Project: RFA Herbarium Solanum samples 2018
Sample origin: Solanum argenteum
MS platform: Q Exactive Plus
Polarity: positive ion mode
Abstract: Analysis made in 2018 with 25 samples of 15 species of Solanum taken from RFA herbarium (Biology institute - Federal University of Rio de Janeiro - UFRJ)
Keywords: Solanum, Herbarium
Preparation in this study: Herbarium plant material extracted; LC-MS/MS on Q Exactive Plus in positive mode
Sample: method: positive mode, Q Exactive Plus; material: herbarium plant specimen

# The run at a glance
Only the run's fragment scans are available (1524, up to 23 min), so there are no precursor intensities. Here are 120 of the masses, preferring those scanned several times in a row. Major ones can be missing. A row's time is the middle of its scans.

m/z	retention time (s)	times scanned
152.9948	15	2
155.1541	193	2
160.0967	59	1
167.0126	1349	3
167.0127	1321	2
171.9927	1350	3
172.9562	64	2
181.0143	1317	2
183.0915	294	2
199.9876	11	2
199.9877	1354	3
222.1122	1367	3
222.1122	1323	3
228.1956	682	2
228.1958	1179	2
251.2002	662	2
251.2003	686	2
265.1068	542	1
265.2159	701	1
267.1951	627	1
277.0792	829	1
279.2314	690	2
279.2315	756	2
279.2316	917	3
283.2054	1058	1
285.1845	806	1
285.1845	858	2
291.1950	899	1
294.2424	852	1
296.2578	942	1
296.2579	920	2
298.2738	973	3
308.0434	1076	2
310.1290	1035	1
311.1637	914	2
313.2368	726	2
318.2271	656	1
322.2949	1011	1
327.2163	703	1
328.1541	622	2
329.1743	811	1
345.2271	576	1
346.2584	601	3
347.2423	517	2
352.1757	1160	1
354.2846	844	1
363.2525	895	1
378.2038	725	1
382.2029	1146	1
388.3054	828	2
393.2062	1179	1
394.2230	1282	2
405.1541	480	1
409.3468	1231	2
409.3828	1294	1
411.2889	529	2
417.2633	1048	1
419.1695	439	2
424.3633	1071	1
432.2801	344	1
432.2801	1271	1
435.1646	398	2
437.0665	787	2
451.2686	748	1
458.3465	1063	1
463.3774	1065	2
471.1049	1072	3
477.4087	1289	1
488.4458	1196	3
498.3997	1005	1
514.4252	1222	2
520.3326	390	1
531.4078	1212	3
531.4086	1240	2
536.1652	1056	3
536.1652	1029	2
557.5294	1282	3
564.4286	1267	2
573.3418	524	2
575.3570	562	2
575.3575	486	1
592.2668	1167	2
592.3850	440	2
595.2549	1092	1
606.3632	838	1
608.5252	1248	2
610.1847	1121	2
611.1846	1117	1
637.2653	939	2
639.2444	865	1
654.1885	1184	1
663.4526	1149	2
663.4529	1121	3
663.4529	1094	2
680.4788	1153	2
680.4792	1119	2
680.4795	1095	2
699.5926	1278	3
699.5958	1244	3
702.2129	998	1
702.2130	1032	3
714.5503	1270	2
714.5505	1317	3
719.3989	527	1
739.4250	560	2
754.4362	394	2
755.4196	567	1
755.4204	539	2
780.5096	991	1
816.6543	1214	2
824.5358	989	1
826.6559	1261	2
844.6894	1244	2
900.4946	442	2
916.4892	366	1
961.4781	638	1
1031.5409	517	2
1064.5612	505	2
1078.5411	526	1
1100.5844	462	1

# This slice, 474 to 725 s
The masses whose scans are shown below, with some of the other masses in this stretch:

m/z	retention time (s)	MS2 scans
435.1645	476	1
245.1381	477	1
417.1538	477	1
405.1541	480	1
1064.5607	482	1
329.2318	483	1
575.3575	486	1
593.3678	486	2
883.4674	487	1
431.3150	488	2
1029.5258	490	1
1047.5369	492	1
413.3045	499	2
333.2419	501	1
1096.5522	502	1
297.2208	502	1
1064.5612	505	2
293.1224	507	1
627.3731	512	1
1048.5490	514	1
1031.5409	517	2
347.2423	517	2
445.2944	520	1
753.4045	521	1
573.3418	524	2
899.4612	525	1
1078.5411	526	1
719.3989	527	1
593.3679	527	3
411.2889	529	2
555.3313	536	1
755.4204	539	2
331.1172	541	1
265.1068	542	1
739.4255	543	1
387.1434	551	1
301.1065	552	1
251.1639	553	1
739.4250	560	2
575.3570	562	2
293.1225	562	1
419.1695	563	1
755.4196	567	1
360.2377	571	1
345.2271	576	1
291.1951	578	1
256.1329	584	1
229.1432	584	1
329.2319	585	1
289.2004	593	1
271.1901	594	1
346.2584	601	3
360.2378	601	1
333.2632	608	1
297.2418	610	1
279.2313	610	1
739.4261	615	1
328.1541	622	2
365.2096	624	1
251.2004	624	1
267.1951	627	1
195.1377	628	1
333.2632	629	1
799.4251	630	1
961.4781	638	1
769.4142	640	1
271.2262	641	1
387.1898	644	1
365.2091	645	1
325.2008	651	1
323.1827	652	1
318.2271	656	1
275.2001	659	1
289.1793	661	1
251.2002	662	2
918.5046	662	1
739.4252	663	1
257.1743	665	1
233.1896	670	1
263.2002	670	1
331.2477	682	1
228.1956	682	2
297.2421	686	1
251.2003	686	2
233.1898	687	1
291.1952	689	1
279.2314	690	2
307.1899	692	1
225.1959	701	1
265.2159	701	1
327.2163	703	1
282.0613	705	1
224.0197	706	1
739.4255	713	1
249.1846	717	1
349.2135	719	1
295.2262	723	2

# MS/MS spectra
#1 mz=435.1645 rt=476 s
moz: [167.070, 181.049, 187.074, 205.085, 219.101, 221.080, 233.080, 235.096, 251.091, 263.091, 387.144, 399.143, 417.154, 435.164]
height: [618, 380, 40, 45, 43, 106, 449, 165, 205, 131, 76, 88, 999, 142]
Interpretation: Tentatively Ciwujiatone, COc1cc(C(=O)C2COC(c3cc(OC)c(O)c(OC)c3)C2CO)cc(OC)c1O or a related isomer (C22H26O9, [M+H]+). Class: Furanoid lignans.
Annotated peaks:
- m/z 167.070 C9H11O3+
- m/z 181.049 C9H9O4+
- m/z 205.085 C12H13O3+
- m/z 219.101 C13H15O3+
- m/z 221.080 C12H13O4+
- m/z 233.080 C13H13O4+
- m/z 235.096 C13H15O4+
- m/z 251.091 C13H15O5+
- m/z 263.091 C14H15O5+
- m/z 387.144 C21H23O7+ loss of CH4O2
- m/z 399.143 C22H23O7+ loss of 2 H2O
- m/z 417.154 C22H25O8+ loss of H2O
- m/z 435.164 C22H27O9+ precursor
Ranked candidates for C22H26O9 [M+H]+:
- Ciwujiatone, COc1cc(C(=O)C2COC(c3cc(OC)c(O)c(OC)c3)C2CO)cc(OC)c1O (0.39)
- COc1cc(C2OCC3C2COC3(O)c2cc(OC)c(O)c(OC)c2)cc(OC)c1O (in silico) (0.03)
- other (0.58)

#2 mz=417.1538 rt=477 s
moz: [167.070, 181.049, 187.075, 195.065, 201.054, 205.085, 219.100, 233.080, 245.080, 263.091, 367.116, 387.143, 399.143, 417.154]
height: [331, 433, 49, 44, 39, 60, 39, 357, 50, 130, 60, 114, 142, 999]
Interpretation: Elutes with scan 1, and together they fit one molecule, C22H26O9, as [M+H]+ there and [M+H-H2O]+ here. The ion is then C22H25O8+.
Annotated peaks:
- m/z 167.070 C9H11O3+
- m/z 181.049 C9H9O4+
- m/z 187.075 C12H11O2+
- m/z 195.065 C10H11O4+
- m/z 201.054 C12H9O3+
- m/z 205.085 C12H13O3+
- m/z 233.080 C13H13O4+
- m/z 245.080 C14H13O4+
- m/z 263.091 C14H15O5+
- m/z 367.116 C21H19O6+
- m/z 387.143 C21H23O7+ loss of CH2O
- m/z 399.143 C22H23O7+ loss of H2O
- m/z 417.154 C22H25O8+ precursor

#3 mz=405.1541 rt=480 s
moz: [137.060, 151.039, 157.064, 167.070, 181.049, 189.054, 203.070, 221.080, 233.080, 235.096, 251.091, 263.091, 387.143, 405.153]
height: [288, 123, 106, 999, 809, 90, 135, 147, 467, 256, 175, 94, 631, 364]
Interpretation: Likely formula C21H24O8 ([M+H]+, ion C21H25O8+). Class: Furanoid lignans.
Annotated peaks:
- m/z 137.060 C8H9O2+
- m/z 151.039 C8H7O3+
- m/z 157.064 C11H9O+
- m/z 167.070 C9H11O3+
- m/z 181.049 C9H9O4+
- m/z 189.054 C11H9O3+
- m/z 203.070 C12H11O3+
- m/z 233.080 C13H13O4+
- m/z 235.096 C13H15O4+
- m/z 251.091 C13H15O5+
- m/z 263.091 C14H15O5+
- m/z 387.143 C21H23O7+ loss of H2O
- m/z 405.153 C21H25O8+ precursor
Ranked candidates for C21H24O8 [M+H]+:
- COc1cc(C2OCC(C(=O)c3cc(OC)c(O)c(OC)c3)C2CO)ccc1O (0.46)
- other (0.54)

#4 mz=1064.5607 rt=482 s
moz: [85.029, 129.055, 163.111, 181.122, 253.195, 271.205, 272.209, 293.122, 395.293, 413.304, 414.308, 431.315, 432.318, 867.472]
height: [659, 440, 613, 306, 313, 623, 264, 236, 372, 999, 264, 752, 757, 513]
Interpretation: Tentatively C=C(CCC1(O)OC2CC3C4CC=C5CC(OC6OC(CO)C(OC7OC(C)C(O)C(O)C7O)C(O)C6OC6OC(C)C(O)C(O)C6O)CCC5(C)C4CCC3(C)C2C1C)COC1OC(CO)C(O)C(O)C1O or a related isomer (C51H82O22, [M+NH4]+). Class: Steroids and steroid derivatives.
Annotated peaks:
- m/z 85.029 C4H5O2+
- m/z 129.055 C6H9O3+
- m/z 163.111 C11H15O+
- m/z 181.122 C11H17O2+
- m/z 253.195 C19H25+
- m/z 271.205 C19H27O+
- m/z 293.122 C12H21O8+
- m/z 395.293 C27H39O2+
- m/z 413.304 C27H41O3+
- m/z 431.315 C27H43O4+
- m/z 867.472 C45H71O16+

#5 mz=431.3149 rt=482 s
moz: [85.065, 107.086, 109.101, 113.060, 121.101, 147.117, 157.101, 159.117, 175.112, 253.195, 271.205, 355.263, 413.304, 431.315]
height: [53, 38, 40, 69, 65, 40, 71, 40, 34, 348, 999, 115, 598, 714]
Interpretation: Ion formula C27H43O4+; adduct and structure open. Class: Steroids and steroid derivatives. May be an in-source fragment.
Annotated peaks:
- m/z 85.065 C5H9O+
- m/z 113.060 C6H9O2+
- m/z 121.101 C9H13+
- m/z 157.101 C12H13+
- m/z 159.117 C12H15+
- m/z 253.195 C19H25+
- m/z 271.205 C19H27O+
- m/z 355.263 C24H35O2+ loss of C3H8O2
- m/z 413.304 C27H41O3+ loss of H2O
- m/z 431.315 C27H43O4+ precursor

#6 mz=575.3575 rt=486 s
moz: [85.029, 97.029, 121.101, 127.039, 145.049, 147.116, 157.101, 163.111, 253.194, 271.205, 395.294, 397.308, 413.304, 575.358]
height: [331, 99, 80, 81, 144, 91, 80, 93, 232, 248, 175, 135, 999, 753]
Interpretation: Ion formula C33H51O8+; adduct and structure open.
Annotated peaks:
- m/z 85.029 C4H5O2+
- m/z 97.029 C5H5O2+
- m/z 121.101 C9H13+
- m/z 127.039 C6H7O3+
- m/z 145.049 C6H9O4+
- m/z 147.116 C11H15+
- m/z 157.101 C12H13+
- m/z 163.111 C11H15O+
- m/z 253.194 C19H25+
- m/z 271.205 C19H27O+
- m/z 395.294 C27H39O2+
- m/z 413.304 C27H41O3+
- m/z 575.358 C33H51O8+ precursor

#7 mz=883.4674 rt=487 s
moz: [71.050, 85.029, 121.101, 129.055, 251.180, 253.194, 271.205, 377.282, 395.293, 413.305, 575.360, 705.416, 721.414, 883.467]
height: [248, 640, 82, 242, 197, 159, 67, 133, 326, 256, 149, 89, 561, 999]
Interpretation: Ion formula C45H71O17+; adduct and structure open.
Annotated peaks:
- m/z 71.050 C4H7O+
- m/z 85.029 C4H5O2+
- m/z 121.101 C9H13+
- m/z 129.055 C6H9O3+
- m/z 251.180 C19H23+
- m/z 253.194 C19H25+
- m/z 271.205 C19H27O+
- m/z 395.293 C27H39O2+
- m/z 413.305 C27H41O3+
- m/z 721.414 C39H61O12+
- m/z 883.467 C45H71O17+ precursor

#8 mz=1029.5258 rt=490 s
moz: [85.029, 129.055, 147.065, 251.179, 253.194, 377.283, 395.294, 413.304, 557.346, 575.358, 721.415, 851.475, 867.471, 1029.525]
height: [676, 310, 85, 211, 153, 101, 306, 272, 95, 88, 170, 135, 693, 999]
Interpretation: Tentatively CC1COC2(CC1O)OC1CC3C4CC=C5CC(OC6OC(CO)C(OC7OC(C)C(OC8OC(CO)C(O)C(O)C8O)C(O)C7O)C(O)C6OC6OC(C)C(O)C(O)C6O)CCC5(C)C4CCC3(C)C1C2C or a related isomer (C51H82O22, [M+H-H2O]+).
Annotated peaks:
- m/z 85.029 C4H5O2+
- m/z 129.055 C6H9O3+
- m/z 147.065 C6H11O4+
- m/z 251.179 C19H23+
- m/z 253.194 C19H25+
- m/z 377.283 C27H37O+
- m/z 395.294 C27H39O2+
- m/z 413.304 C27H41O3+
- m/z 575.358 C33H51O8+
- m/z 721.415 C39H61O12+
- m/z 867.471 C45H71O16+
- m/z 1029.525 C51H81O21+ precursor

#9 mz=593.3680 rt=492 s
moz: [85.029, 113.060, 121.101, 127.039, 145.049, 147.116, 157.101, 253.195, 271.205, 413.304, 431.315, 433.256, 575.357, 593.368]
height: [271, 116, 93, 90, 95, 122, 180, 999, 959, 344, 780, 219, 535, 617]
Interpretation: Ion formula C33H53O9+; adduct and structure open. Class: Steroids and steroid derivatives.
Annotated peaks:
- m/z 85.029 C4H5O2+
- m/z 113.060 C6H9O2+
- m/z 121.101 C9H13+
- m/z 127.039 C6H7O3+
- m/z 145.049 C6H9O4+
- m/z 147.116 C11H15+
- m/z 157.101 C12H13+
- m/z 253.195 C19H25+
- m/z 271.205 C19H27O+
- m/z 413.304 C27H41O3+
- m/z 431.315 C27H43O4+
- m/z 575.357 C33H51O8+ loss of H2O
- m/z 593.368 C33H53O9+ precursor

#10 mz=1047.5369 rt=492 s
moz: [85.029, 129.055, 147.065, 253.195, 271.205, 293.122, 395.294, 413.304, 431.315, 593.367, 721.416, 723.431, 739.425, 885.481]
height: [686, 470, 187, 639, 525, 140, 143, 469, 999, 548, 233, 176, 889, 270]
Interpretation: Elutes with scan 8, and together they fit one molecule, C51H82O22, as [M+H-H2O]+ there and [M+H]+ here. From this scan alone: Likely Protogracillin, CC(CCC1(O)OC2CC3C4CC=C5CC(OC6OC(CO)C(O)C(OC7OC(CO)C(O)C(O)C7O)C6OC6OC(C)C(O)C(O)C6O)CCC5(C)C4CCC3(C)C2C1C)COC1OC(CO)C(O)C(O)C1O or a close isomer (C51H84O23, [M+H-H2O]+). Class: Steroids and steroid derivatives.
Annotated peaks:
- m/z 85.029 C4H5O2+
- m/z 129.055 C6H9O3+
- m/z 147.065 C6H11O4+
- m/z 253.195 C19H25+
- m/z 271.205 C19H27O+
- m/z 293.122 C12H21O8+
- m/z 395.294 C27H39O2+
- m/z 413.304 C27H41O3+
- m/z 431.315 C27H43O4+
- m/z 593.367 C33H53O9+
- m/z 721.416 C39H61O12+
- m/z 723.431 C39H63O12+
- m/z 739.425 C39H63O13+

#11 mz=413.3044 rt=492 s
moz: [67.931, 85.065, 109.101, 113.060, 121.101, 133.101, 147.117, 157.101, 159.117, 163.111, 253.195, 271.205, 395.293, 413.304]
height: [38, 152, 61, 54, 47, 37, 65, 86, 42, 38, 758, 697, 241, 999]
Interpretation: Ion formula C27H41O3+; adduct and structure open. Class: Steroids and steroid derivatives.
Annotated peaks:
- m/z 85.065 C5H9O+
- m/z 109.101 C8H13+
- m/z 113.060 C6H9O2+
- m/z 121.101 C9H13+
- m/z 133.101 C10H13+
- m/z 147.117 C11H15+
- m/z 157.101 C12H13+
- m/z 159.117 C12H15+
- m/z 163.111 C11H15O+
- m/z 253.195 C19H25+
- m/z 271.205 C19H27O+
- m/z 395.293 C27H39O2+ loss of H2O
- m/z 413.304 C27H41O3+ precursor

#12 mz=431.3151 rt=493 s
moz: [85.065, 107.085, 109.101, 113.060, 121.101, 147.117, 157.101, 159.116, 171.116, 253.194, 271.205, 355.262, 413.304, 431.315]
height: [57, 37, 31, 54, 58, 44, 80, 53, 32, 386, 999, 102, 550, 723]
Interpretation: Ion formula C27H43O4+; adduct and structure open.
Annotated peaks:
- m/z 85.065 C5H9O+
- m/z 113.060 C6H9O2+
- m/z 121.101 C9H13+
- m/z 147.117 C11H15+
- m/z 157.101 C12H13+
- m/z 159.116 C12H15+
- m/z 253.194 C19H25+
- m/z 271.205 C19H27O+
- m/z 355.262 C24H35O2+ loss of C3H8O2
- m/z 413.304 C27H41O3+ loss of H2O
- m/z 431.315 C27H43O4+ precursor

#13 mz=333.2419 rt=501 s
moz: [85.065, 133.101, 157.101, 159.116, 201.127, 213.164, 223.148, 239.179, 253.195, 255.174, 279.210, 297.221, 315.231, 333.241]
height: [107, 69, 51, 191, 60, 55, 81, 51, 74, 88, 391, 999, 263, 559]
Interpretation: Ion formula C21H33O3+; adduct and structure open. Class: Steroids and steroid derivatives.
Annotated peaks:
- m/z 85.065 C5H9O+
- m/z 133.101 C10H13+
- m/z 157.101 C12H13+
- m/z 159.116 C12H15+
- m/z 201.127 C14H17O+
- m/z 213.164 C16H21+
- m/z 239.179 C18H23+
- m/z 253.195 C19H25+
- m/z 255.174 C18H23O+
- m/z 279.210 C21H27+ loss of 3 H2O
- m/z 297.221 C21H29O+ loss of 2 H2O
- m/z 315.231 C21H31O2+ loss of H2O
- m/z 333.241 C21H33O3+ precursor

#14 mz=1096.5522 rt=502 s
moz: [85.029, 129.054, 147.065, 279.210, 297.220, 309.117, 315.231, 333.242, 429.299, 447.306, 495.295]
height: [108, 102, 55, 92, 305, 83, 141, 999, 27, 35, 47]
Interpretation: Likely formula C51H82O24 ([M+NH4]+, ion C51H86NO24+). Class: Steroids and steroid derivatives.
Annotated peaks:
- m/z 85.029 C4H5O2+
- m/z 129.054 C6H9O3+
- m/z 147.065 C6H11O4+
- m/z 279.210 C21H27+
- m/z 297.220 C21H29O+
- m/z 309.117 C12H21O9+
- m/z 315.231 C21H31O2+
- m/z 333.242 C21H33O3+
- m/z 495.295 C27H43O8+
Ranked candidates for C51H82O24 [M+NH4]+:
- CC(=O)C1C(OC(=O)CCC(C)COC2OC(CO)C(O)C(O)C2O)CC2C3CC=C4CC(OC5OC(CO)C(O)C(OC6OC(CO)C(O)C(O)C6O)C5OC5OC(C)C(O)C(O)C5O)CCC4(C)C3CCC21C (0.09)
- Dioscoreside B, CC(=O)C1C(OC(=O)C(O)CC(C)COC2OC(CO)C(O)C(O)C2O)CC2C3CC=C4CC(OC5OC(CO)C(OC6OC(C)C(O)C(O)C6O)C(O)C5OC5OC(C)C(O)C(O)C5O)CCC4(C)C3CCC21C (0.06)
- other (0.85)

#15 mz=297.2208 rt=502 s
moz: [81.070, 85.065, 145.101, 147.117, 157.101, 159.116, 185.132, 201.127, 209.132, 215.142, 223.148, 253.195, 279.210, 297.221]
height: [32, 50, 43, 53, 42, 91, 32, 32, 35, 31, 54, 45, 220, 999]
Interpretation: Ion formula C21H29O+; adduct and structure open. Class: Steroids and steroid derivatives.
Annotated peaks:
- m/z 81.070 C6H9+
- m/z 85.065 C5H9O+
- m/z 145.101 C11H13+
- m/z 147.117 C11H15+
- m/z 157.101 C12H13+
- m/z 159.116 C12H15+
- m/z 185.132 C14H17+
- m/z 201.127 C14H17O+ loss of C7H12
- m/z 209.132 C16H17+ loss of C5H12O
- m/z 215.142 C15H19O+ loss of C6H10
- m/z 223.148 C17H19+ loss of C4H10O
- m/z 253.195 C19H25+ loss of C2H4O
- m/z 279.210 C21H27+ loss of H2O
- m/z 297.221 C21H29O+ precursor

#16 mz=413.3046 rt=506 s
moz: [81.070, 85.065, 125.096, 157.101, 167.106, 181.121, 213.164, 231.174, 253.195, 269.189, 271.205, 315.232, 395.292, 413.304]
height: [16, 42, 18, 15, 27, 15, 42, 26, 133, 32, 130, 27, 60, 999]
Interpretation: Ion formula C27H41O3+; adduct and structure open. Class: Steroids and steroid derivatives.
Annotated peaks:
- m/z 81.070 C6H9+
- m/z 85.065 C5H9O+
- m/z 125.096 C8H13O+
- m/z 157.101 C12H13+
- m/z 167.106 C10H15O2+
- m/z 213.164 C16H21+
- m/z 231.174 C16H23O+
- m/z 253.195 C19H25+
- m/z 269.189 C19H25O+
- m/z 271.205 C19H27O+
- m/z 315.232 C21H31O2+ loss of C6H10O
- m/z 413.304 C27H41O3+ precursor
Ranked candidates for C27H40O3 [M+H]+:
- C=C1CCC2(OC1)OC1CC3C4CC=C5CCCC(O)C5(C)C4CCC3(C)C1C2C (0.24)
- Episceptrumgenin, C=C1CCC2(OC1)OC1CC3C4CC=C5CC(O)CCC5(C)C4CCC3(C)C1C2C (0.19)
- other (0.57)

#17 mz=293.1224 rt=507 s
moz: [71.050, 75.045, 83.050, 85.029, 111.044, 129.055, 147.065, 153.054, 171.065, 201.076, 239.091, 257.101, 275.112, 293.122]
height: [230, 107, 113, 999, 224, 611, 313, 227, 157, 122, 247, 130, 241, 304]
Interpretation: Ion formula C12H21O8+; adduct and structure open.
Annotated peaks:
- m/z 71.050 C4H7O+
- m/z 75.045 C3H7O2+
- m/z 83.050 C5H7O+
- m/z 85.029 C4H5O2+
- m/z 111.044 C6H7O2+
- m/z 129.055 C6H9O3+
- m/z 147.065 C6H11O4+
- m/z 153.054 C8H9O3+
- m/z 171.065 C8H11O4+
- m/z 201.076 C9H13O5+ loss of C3H8O3
- m/z 239.091 C12H15O5+ loss of 3 H2O
- m/z 257.101 C12H17O6+ loss of 2 H2O
- m/z 275.112 C12H19O7+ loss of H2O
- m/z 293.122 C12H21O8+ precursor

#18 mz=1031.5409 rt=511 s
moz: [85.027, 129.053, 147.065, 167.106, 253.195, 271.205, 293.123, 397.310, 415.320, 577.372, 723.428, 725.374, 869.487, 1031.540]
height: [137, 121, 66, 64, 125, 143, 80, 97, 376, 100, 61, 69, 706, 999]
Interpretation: Ion formula C51H83O21+; adduct and structure open. Class: Steroids and steroid derivatives.
Annotated peaks:
- m/z 147.065 C6H11O4+
- m/z 167.106 C10H15O2+
- m/z 253.195 C19H25+
- m/z 271.205 C19H27O+
- m/z 293.123 C12H21O8+
- m/z 397.310 C27H41O2+
- m/z 415.320 C27H43O3+
- m/z 577.372 C33H53O8+
- m/z 725.374 C37H57O14+
- m/z 869.487 C45H73O16+
- m/z 1031.540 C51H83O21+ precursor

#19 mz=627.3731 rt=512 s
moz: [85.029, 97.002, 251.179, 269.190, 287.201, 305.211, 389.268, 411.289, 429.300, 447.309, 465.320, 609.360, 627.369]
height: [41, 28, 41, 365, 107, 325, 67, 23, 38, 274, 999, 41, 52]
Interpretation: Likely formula C33H54O11 ([M+H]+, ion C33H55O11+). Class: Steroids and steroid derivatives.
Annotated peaks:
- m/z 85.029 C4H5O2+
- m/z 251.179 C19H23+
- m/z 269.190 C19H25O+
- m/z 287.201 C19H27O2+
- m/z 305.211 C19H29O3+
- m/z 389.268 C24H37O4+
- m/z 447.309 C27H43O5+
- m/z 465.320 C27H45O6+
- m/z 627.369 C33H55O11+ precursor

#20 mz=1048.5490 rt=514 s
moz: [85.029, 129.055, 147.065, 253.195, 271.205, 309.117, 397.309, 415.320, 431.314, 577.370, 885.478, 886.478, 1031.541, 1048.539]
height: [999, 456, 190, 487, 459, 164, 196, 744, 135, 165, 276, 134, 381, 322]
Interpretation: By mass alone: 147.065 C6H11O4+, 129.055 C6H9O3+, 85.029 C4H5O2+.

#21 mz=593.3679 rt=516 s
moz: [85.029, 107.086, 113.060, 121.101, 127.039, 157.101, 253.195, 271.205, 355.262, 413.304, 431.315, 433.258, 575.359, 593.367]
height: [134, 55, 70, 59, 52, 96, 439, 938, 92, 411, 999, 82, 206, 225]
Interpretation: Ion formula C33H53O9+; adduct and structure open.
Annotated peaks:
- m/z 85.029 C4H5O2+
- m/z 107.086 C8H11+
- m/z 113.060 C6H9O2+
- m/z 121.101 C9H13+
- m/z 127.039 C6H7O3+
- m/z 157.101 C12H13+
- m/z 253.195 C19H25+
- m/z 271.205 C19H27O+
- m/z 413.304 C27H41O3+
- m/z 431.315 C27H43O4+
- m/z 433.258 C25H37O6+
- m/z 575.359 C33H51O8+ loss of H2O
- m/z 593.367 C33H53O9+ precursor

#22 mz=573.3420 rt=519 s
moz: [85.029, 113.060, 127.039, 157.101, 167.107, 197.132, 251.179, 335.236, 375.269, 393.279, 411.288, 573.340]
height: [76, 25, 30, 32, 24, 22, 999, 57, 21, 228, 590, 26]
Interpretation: Ion formula C33H49O8+; adduct and structure open.
Annotated peaks:
- m/z 85.029 C4H5O2+
- m/z 251.179 C19H23+
- m/z 335.236 C24H31O+
- m/z 393.279 C27H37O2+
- m/z 411.288 C27H39O3+
- m/z 573.340 C33H49O8+ precursor

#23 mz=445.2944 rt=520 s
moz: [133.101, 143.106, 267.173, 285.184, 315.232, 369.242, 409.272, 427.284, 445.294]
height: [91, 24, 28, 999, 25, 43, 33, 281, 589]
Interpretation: Ion formula C27H41O5+; adduct and structure open. Class: Steroids and steroid derivatives.
Annotated peaks:
- m/z 133.101 C10H13+
- m/z 285.184 C19H25O2+
- m/z 369.242 C24H33O3+ loss of C3H8O2
- m/z 427.284 C27H39O4+ loss of H2O
- m/z 445.294 C27H41O5+ precursor

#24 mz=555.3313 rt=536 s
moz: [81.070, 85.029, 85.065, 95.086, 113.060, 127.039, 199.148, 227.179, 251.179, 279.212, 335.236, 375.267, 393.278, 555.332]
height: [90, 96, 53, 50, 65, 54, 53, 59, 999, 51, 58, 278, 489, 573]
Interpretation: Ion formula probably C33H47O7+.
Annotated peaks:
- m/z 81.070 C6H9+
- m/z 85.029 C4H5O2+
- m/z 85.065 C5H9O+
- m/z 95.086 C7H11+
- m/z 113.060 C6H9O2+
- m/z 127.039 C6H7O3+
- m/z 199.148 C15H19+
- m/z 227.179 C17H23+
- m/z 251.179 C19H23+
- m/z 335.236 C24H31O+
- m/z 375.267 C27H35O+
- m/z 393.278 C27H37O2+
- m/z 555.332 C33H47O7+ precursor

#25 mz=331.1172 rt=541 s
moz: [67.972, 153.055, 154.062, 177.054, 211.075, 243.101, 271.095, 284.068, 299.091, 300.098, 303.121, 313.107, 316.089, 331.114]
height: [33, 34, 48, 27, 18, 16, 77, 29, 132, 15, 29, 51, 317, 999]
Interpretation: Precursor loses H2O to 313.107, CH4O to 299.091, C2H4O2 to 271.095. By mass alone: 153.055 C8H9O3+.

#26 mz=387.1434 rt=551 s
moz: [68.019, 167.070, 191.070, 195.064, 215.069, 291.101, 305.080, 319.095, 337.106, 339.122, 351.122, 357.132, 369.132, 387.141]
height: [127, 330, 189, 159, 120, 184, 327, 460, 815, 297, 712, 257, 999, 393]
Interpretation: Likely formula C21H22O7 ([M+H]+, ion C21H23O7+).
Annotated peaks:
- m/z 167.070 C9H11O3+
- m/z 191.070 C11H11O3+
- m/z 195.064 C10H11O4+
- m/z 291.101 C19H15O3+
- m/z 305.080 C19H13O4+
- m/z 319.095 C20H15O4+
- m/z 337.106 C20H17O5+
- m/z 339.122 C20H19O5+ loss of CH4O2
- m/z 351.122 C21H19O5+ loss of 2 H2O
- m/z 357.132 C20H21O6+ loss of CH2O
- m/z 369.132 C21H21O6+ loss of H2O
- m/z 387.141 C21H23O7+ precursor
Ranked candidates for C21H22O7 [M+H]+:
- COc1cc(C2Oc3c(OC)cc(C=CC=O)cc3C2CO)cc(OC)c1O (0.35)
- other (0.65)

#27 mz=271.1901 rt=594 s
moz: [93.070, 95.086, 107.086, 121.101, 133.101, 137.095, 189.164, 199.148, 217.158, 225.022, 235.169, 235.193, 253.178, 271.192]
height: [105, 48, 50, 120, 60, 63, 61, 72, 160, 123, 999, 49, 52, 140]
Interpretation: Tentatively the lipid FA 15:2;O2 (C15H26O4, [M+H]+).
Annotated peaks:
- m/z 93.070 C7H9+
- m/z 95.086 C7H11+
- m/z 107.086 C8H11+
- m/z 121.101 C9H13+
- m/z 133.101 C10H13+
- m/z 137.095 C9H13O+
- m/z 189.164 C14H21+
- m/z 199.148 C15H19+
- m/z 217.158 C15H21O+ loss of 3 H2O
- m/z 235.169 C15H23O2+ loss of 2 H2O
- m/z 271.192 C15H27O4+ precursor

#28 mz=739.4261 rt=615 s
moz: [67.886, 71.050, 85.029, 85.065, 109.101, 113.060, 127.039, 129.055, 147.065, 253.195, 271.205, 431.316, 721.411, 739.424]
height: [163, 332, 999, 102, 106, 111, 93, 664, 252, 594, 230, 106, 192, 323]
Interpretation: Tentatively CC1OC(OC2C(OC3CCC4(C)C(=CCC5C4CCC4(C)C5CC5OC6(CCC(CO)CO6)C(C)C54)C3)OC(CO)C(O)C2O)C(O)C(O)C1O or a related isomer (C39H62O13, [M+H]+).
Annotated peaks:
- m/z 71.050 C4H7O+
- m/z 85.029 C4H5O2+
- m/z 85.065 C5H9O+
- m/z 109.101 C8H13+
- m/z 113.060 C6H9O2+
- m/z 127.039 C6H7O3+
- m/z 129.055 C6H9O3+
- m/z 147.065 C6H11O4+
- m/z 253.195 C19H25+
- m/z 271.205 C19H27O+
- m/z 431.316 C27H43O4+
- m/z 739.424 C39H63O13+ precursor

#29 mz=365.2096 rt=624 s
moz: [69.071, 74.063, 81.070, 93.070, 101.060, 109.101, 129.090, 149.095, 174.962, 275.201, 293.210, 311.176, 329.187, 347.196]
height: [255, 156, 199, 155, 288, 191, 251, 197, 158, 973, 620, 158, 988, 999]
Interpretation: By mass alone: 109.101 C8H13+, 101.060 C5H9O2+.

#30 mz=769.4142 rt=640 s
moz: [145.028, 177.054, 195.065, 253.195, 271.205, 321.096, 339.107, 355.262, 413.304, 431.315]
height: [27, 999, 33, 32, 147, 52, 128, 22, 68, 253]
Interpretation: Ion formula probably C43H61O12+.
Annotated peaks:
- m/z 177.054 C10H9O3+
- m/z 271.205 C19H27O+
- m/z 339.107 C16H19O8+
- m/z 413.304 C27H41O3+
- m/z 431.315 C27H43O4+

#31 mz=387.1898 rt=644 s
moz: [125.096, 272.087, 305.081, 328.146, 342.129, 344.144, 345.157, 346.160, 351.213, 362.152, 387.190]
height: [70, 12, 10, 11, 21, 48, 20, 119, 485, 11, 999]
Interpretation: Precursor loses HCl to 351.213. By mass alone: 125.096 C8H13O+.

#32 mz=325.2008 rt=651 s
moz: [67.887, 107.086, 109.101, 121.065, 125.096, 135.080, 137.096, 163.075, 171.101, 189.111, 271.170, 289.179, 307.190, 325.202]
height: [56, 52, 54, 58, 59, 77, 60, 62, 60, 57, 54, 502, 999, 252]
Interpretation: Likely formula C18H28O5 ([M+H]+, ion C18H29O5+).
Annotated peaks:
- m/z 107.086 C8H11+
- m/z 109.101 C8H13+
- m/z 121.065 C8H9O+
- m/z 125.096 C8H13O+
- m/z 135.080 C9H11O+
- m/z 137.096 C9H13O+
- m/z 163.075 C10H11O2+
- m/z 171.101 C9H15O3+
- m/z 189.111 C9H17O4+
- m/z 307.190 C18H27O4+ loss of H2O
- m/z 325.202 C18H29O5+ precursor

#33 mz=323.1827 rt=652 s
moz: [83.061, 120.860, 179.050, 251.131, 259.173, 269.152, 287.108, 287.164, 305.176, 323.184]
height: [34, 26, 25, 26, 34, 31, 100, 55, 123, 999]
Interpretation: Ion formula C16H28NaO5+; adduct and structure open. This ion alone may not settle the call.

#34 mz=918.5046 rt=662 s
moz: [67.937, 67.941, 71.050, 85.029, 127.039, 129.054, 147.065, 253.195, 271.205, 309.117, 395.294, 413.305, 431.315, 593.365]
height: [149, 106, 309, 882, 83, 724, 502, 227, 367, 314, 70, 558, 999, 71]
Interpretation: Tentatively CC1OC(OC2C(OC3CCC4(C)C(=CCC5C4CCC4(C)C5CC5OC6(CCC(CO)CO6)C(C)C54)C3)OC(CO)C(OC3OC(CO)C(O)C(O)C3O)C2O)C(O)C(O)C1O or a related isomer (C45H72O18, [M+NH4]+). Class: Steroids and steroid derivatives.
Annotated peaks:
- m/z 71.050 C4H7O+
- m/z 85.029 C4H5O2+
- m/z 127.039 C6H7O3+
- m/z 129.054 C6H9O3+
- m/z 147.065 C6H11O4+
- m/z 253.195 C19H25+
- m/z 271.205 C19H27O+
- m/z 309.117 C12H21O9+
- m/z 395.294 C27H39O2+
- m/z 413.305 C27H41O3+
- m/z 431.315 C27H43O4+

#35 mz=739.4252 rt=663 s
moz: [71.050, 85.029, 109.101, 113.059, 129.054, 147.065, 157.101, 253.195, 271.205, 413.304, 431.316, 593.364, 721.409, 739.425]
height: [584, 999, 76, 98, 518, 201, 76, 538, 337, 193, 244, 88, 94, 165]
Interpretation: Tentatively CC1OC(OC2C(OC3CCC4(C)C(=CCC5C4CCC4(C)C5CC5OC6(CCC(CO)CO6)C(C)C54)C3)OC(CO)C(O)C2O)C(O)C(O)C1O or a related isomer (C39H62O13, [M+H]+). Class: Steroids and steroid derivatives.
Annotated peaks:
- m/z 71.050 C4H7O+
- m/z 85.029 C4H5O2+
- m/z 109.101 C8H13+
- m/z 113.059 C6H9O2+
- m/z 129.054 C6H9O3+
- m/z 147.065 C6H11O4+
- m/z 157.101 C12H13+
- m/z 253.195 C19H25+
- m/z 271.205 C19H27O+
- m/z 413.304 C27H41O3+
- m/z 431.316 C27H43O4+
- m/z 739.425 C39H63O13+ precursor

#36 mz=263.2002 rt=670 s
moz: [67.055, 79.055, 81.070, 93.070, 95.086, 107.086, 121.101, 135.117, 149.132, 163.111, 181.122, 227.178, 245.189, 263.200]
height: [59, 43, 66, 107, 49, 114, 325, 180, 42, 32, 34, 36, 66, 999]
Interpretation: Tentatively the lipid FA 17:3;O (C17H28O3, [M+H-H2O]+).
Annotated peaks:
- m/z 67.055 C5H7+
- m/z 79.055 C6H7+
- m/z 81.070 C6H9+
- m/z 93.070 C7H9+
- m/z 95.086 C7H11+
- m/z 107.086 C8H11+
- m/z 121.101 C9H13+
- m/z 135.117 C10H15+
- m/z 149.132 C11H17+
- m/z 163.111 C11H15O+
- m/z 181.122 C11H17O2+ loss of C6H10
- m/z 227.178 C17H23+ loss of 2 H2O
- m/z 245.189 C17H25O+ loss of H2O
- m/z 263.200 C17H27O2+ precursor

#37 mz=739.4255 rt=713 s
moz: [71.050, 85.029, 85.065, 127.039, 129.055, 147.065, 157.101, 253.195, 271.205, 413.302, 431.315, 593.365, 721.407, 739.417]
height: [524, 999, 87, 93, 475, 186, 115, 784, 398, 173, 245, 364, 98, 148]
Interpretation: Tentatively CC1OC(OC2C(OC3CCC4(C)C(=CCC5C4CCC4(C)C5CC5OC6(CCC(CO)CO6)C(C)C54)C3)OC(CO)C(O)C2O)C(O)C(O)C1O or a related isomer (C39H62O13, [M+H]+). Class: Steroids and steroid derivatives.
Annotated peaks:
- m/z 71.050 C4H7O+
- m/z 85.029 C4H5O2+
- m/z 85.065 C5H9O+
- m/z 127.039 C6H7O3+
- m/z 129.055 C6H9O3+
- m/z 147.065 C6H11O4+
- m/z 157.101 C12H13+
- m/z 253.195 C19H25+
- m/z 271.205 C19H27O+
- m/z 431.315 C27H43O4+

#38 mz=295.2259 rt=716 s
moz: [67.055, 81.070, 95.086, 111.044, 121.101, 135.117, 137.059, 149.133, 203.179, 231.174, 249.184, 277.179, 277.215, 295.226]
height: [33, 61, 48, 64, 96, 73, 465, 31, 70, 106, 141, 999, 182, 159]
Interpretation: Ion formula C18H31O3+; adduct and structure open.

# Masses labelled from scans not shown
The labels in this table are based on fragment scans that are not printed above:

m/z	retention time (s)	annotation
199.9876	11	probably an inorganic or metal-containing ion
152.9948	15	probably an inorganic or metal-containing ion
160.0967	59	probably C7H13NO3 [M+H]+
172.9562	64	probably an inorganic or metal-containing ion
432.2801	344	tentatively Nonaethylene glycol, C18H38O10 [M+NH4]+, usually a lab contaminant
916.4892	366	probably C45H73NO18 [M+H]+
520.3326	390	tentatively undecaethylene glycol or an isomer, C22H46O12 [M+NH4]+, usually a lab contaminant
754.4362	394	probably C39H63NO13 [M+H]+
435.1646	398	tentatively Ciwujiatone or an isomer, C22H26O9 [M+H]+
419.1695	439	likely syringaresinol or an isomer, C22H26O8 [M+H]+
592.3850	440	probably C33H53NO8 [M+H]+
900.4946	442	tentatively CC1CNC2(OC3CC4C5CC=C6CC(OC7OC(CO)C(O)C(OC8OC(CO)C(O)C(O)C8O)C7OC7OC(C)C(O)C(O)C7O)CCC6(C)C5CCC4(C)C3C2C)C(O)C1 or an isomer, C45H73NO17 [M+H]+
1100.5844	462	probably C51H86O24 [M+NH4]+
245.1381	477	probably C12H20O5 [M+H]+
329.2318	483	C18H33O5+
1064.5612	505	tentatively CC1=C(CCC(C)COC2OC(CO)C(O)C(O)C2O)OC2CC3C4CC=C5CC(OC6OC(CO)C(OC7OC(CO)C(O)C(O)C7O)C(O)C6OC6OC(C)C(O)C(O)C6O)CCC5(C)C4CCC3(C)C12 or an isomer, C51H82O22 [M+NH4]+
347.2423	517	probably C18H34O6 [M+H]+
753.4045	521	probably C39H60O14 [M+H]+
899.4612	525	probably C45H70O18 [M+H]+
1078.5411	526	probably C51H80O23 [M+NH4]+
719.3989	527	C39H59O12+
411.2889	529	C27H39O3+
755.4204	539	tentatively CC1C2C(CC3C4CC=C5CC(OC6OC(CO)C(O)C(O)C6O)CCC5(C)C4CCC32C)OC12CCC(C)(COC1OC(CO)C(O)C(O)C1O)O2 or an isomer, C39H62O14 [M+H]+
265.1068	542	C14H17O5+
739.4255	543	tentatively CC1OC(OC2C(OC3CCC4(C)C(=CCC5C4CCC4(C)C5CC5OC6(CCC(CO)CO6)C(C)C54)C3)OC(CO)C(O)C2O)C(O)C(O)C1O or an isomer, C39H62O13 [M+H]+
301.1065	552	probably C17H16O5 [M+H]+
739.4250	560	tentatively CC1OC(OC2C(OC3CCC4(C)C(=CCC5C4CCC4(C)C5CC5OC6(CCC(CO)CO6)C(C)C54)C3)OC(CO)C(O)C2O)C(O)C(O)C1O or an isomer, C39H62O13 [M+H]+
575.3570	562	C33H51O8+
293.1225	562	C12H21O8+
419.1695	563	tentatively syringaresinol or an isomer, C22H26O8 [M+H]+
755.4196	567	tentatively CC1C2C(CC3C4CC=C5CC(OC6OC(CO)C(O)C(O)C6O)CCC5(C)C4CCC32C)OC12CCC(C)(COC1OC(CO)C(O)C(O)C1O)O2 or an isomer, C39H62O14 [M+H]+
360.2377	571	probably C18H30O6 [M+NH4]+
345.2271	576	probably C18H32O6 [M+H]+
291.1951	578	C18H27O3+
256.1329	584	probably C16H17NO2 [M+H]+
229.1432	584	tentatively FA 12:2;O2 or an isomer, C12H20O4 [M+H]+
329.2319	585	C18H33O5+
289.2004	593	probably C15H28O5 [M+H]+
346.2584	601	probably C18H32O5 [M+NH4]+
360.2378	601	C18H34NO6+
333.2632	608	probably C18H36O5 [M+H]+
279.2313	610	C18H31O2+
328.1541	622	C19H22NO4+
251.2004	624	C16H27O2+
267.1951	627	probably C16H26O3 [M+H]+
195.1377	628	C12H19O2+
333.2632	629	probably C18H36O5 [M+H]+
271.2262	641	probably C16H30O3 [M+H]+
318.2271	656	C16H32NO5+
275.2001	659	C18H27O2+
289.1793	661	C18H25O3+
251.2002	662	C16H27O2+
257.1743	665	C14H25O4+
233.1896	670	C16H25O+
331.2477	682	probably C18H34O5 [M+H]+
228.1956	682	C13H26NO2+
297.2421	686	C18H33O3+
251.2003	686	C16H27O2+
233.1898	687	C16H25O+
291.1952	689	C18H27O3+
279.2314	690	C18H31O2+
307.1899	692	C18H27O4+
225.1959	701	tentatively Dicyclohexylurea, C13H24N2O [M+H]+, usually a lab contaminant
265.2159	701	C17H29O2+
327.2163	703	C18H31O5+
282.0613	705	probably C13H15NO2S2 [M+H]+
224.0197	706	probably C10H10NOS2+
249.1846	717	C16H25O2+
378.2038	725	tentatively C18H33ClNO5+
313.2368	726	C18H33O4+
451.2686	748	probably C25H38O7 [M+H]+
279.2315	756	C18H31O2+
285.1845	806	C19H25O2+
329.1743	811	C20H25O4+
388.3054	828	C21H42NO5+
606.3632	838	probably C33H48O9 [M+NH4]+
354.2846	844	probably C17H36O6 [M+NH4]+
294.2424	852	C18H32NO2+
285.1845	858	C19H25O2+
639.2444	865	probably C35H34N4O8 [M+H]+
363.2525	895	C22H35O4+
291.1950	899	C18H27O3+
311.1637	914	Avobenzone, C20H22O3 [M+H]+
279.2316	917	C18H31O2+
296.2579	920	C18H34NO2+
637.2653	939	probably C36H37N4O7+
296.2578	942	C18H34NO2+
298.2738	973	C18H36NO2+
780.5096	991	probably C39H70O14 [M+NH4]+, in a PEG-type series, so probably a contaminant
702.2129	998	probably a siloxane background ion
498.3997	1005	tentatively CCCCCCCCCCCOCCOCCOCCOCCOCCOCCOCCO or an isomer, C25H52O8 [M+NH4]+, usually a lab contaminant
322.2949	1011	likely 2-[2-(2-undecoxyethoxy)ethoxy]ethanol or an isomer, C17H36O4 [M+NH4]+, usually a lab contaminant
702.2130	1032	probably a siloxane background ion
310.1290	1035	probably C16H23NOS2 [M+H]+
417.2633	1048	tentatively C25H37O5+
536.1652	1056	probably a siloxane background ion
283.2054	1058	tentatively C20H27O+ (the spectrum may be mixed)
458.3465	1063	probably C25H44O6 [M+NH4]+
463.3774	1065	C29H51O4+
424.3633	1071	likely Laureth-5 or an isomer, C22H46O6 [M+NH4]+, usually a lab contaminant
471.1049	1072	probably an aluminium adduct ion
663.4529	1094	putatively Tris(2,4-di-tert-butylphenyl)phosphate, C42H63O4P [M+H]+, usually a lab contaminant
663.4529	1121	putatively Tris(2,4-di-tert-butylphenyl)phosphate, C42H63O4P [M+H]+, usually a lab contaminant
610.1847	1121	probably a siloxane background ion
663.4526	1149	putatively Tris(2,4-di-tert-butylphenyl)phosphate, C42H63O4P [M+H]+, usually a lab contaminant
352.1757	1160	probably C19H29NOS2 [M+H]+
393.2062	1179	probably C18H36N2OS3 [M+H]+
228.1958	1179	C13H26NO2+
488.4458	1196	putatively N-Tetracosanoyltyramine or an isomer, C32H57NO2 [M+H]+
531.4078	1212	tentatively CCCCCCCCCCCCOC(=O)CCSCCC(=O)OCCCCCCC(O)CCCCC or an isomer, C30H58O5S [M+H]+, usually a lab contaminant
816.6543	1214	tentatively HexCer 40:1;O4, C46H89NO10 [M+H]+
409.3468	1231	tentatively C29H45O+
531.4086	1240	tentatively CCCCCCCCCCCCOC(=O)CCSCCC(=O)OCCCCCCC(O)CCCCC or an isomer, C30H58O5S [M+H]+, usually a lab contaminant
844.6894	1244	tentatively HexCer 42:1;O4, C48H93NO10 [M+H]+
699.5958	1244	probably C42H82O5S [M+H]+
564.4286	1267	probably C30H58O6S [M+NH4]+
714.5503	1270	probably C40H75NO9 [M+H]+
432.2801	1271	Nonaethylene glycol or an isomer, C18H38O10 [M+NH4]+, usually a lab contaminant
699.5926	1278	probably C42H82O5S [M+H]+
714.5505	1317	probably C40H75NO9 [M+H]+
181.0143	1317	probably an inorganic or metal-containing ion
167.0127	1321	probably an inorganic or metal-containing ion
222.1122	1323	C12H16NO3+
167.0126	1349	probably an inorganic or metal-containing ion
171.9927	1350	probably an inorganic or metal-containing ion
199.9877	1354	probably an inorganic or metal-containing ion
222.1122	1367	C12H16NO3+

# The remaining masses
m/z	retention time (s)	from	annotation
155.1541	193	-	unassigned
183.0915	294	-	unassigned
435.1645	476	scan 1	tentatively Ciwujiatone or an isomer, C22H26O9 [M+H]+
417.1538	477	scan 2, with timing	probably [M+H-H2O]+ of the molecule that gives 435.1645 (tentatively Ciwujiatone or an isomer)
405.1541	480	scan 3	probably C21H24O8 [M+H]+
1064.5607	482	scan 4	tentatively C=C(CCC1(O)OC2CC3C4CC=C5CC(OC6OC(CO)C(OC7OC(C)C(O)C(O)C7O)C(O)C6OC6OC(C)C(O)C(O)C6O)CCC5(C)C4CCC3(C)C2C1C)COC1OC(CO)C(O)C(O)C1O or an isomer, C51H82O22 [M+NH4]+
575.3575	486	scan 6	C33H51O8+
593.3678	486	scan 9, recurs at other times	C33H53O9+ (perhaps background, or a peak's tail)
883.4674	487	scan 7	C45H71O17+
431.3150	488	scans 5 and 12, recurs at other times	C27H43O4+ (perhaps background, or a peak's tail)
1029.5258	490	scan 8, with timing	tentatively CC1COC2(CC1O)OC1CC3C4CC=C5CC(OC6OC(CO)C(OC7OC(C)C(OC8OC(CO)C(O)C(O)C8O)C(O)C7O)C(O)C6OC6OC(C)C(O)C(O)C6O)CCC5(C)C4CCC3(C)C1C2C or an isomer, C51H82O22 [M+H-H2O]+, though it may just be [M+H-2H2O]+ of the molecule that gives 1047.5369 (likely Protogracillin or an isomer)
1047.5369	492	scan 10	likely Protogracillin or an isomer, C51H84O23 [M+H-H2O]+
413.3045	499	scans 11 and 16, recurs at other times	C27H41O3+ (perhaps background, or a peak's tail)
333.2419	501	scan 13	C21H33O3+
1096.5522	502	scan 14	probably C51H82O24 [M+NH4]+
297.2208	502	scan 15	C21H29O+
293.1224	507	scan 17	C12H21O8+
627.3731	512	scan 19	probably C33H54O11 [M+H]+
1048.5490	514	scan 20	unassigned
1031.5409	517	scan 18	C51H83O21+
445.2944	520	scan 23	C27H41O5+
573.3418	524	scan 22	C33H49O8+
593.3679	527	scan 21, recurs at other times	C33H53O9+ (perhaps background, or a peak's tail)
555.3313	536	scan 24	tentatively C33H47O7+
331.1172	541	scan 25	unassigned
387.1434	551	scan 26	probably C21H22O7 [M+H]+
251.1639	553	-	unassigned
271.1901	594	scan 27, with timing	tentatively FA 15:2;O2, C15H26O4 [M+H]+, though it may just be [M+H-H2O]+ of the molecule that gives 289.2004 (C15H28O5)
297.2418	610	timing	probably [M+H-2H2O]+ of the molecule that gives 333.2632 (C18H36O5)
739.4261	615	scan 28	tentatively CC1OC(OC2C(OC3CCC4(C)C(=CCC5C4CCC4(C)C5CC5OC6(CCC(CO)CO6)C(C)C54)C3)OC(CO)C(O)C2O)C(O)C(O)C1O or an isomer, C39H62O13 [M+H]+
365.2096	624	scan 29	unassigned
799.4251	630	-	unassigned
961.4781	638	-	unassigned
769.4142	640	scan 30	tentatively C43H61O12+
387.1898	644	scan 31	unassigned
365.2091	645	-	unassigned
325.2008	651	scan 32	probably C18H28O5 [M+H]+
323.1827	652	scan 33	probably C16H28NaO5+
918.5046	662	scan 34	tentatively CC1OC(OC2C(OC3CCC4(C)C(=CCC5C4CCC4(C)C5CC5OC6(CCC(CO)CO6)C(C)C54)C3)OC(CO)C(OC3OC(CO)C(O)C(O)C3O)C2O)C(O)C(O)C1O or an isomer, C45H72O18 [M+NH4]+
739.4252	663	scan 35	tentatively CC1OC(OC2C(OC3CCC4(C)C(=CCC5C4CCC4(C)C5CC5OC6(CCC(CO)CO6)C(C)C54)C3)OC(CO)C(O)C2O)C(O)C(O)C1O or an isomer, C39H62O13 [M+H]+
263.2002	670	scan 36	tentatively FA 17:3;O, C17H28O3 [M+H-H2O]+
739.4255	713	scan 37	tentatively CC1OC(OC2C(OC3CCC4(C)C(=CCC5C4CCC4(C)C5CC5OC6(CCC(CO)CO6)C(C)C54)C3)OC(CO)C(O)C2O)C(O)C(O)C1O or an isomer, C39H62O13 [M+H]+
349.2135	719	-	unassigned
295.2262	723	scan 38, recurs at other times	probably C18H31O3+ (perhaps background, or a peak's tail)
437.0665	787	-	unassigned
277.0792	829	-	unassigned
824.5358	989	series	likely a PEG-type polymer or detergent, in a series 44.026 Da apart in neutral mass
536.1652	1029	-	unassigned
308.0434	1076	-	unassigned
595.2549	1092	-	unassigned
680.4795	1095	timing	probably [M+NH4]+ of the molecule that gives 663.4529 (putatively Tris(2,4-di-tert-butylphenyl)phosphate), usually a lab contaminant
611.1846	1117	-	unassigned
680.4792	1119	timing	probably [M+NH4]+ of the molecule that gives 663.4529 (putatively Tris(2,4-di-tert-butylphenyl)phosphate), usually a lab contaminant
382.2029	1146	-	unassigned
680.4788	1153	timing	probably [M+NH4]+ of the molecule that gives 663.4526 (putatively Tris(2,4-di-tert-butylphenyl)phosphate), usually a lab contaminant
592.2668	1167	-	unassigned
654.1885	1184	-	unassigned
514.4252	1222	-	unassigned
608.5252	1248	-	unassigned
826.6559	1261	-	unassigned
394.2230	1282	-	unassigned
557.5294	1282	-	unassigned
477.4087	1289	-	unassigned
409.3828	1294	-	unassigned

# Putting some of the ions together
- At 476 s, 2 masses probably come from one molecule, tentatively Ciwujiatone or an isomer (C22H26O9): 435.1645 [M+H]+ and 417.1538 [M+H-H2O]+.
- At 608 s, 2 masses probably come from one molecule, C18H36O5: 333.2632 [M+H]+ and 297.2418 [M+H-2H2O]+.
- At 1094 s, 2 masses probably come from one molecule, putatively Tris(2,4-di-tert-butylphenyl)phosphate (C42H63O4P), usually a lab contaminant: 663.4529 [M+H]+ and 680.4795 [M+NH4]+.
- At 1121 s, 2 masses probably come from one molecule, putatively Tris(2,4-di-tert-butylphenyl)phosphate (C42H63O4P), usually a lab contaminant: 663.4529 [M+H]+ and 680.4792 [M+NH4]+.
- At 1149 s, 2 masses probably come from one molecule, putatively Tris(2,4-di-tert-butylphenyl)phosphate (C42H63O4P), usually a lab contaminant: 663.4526 [M+H]+ and 680.4788 [M+NH4]+.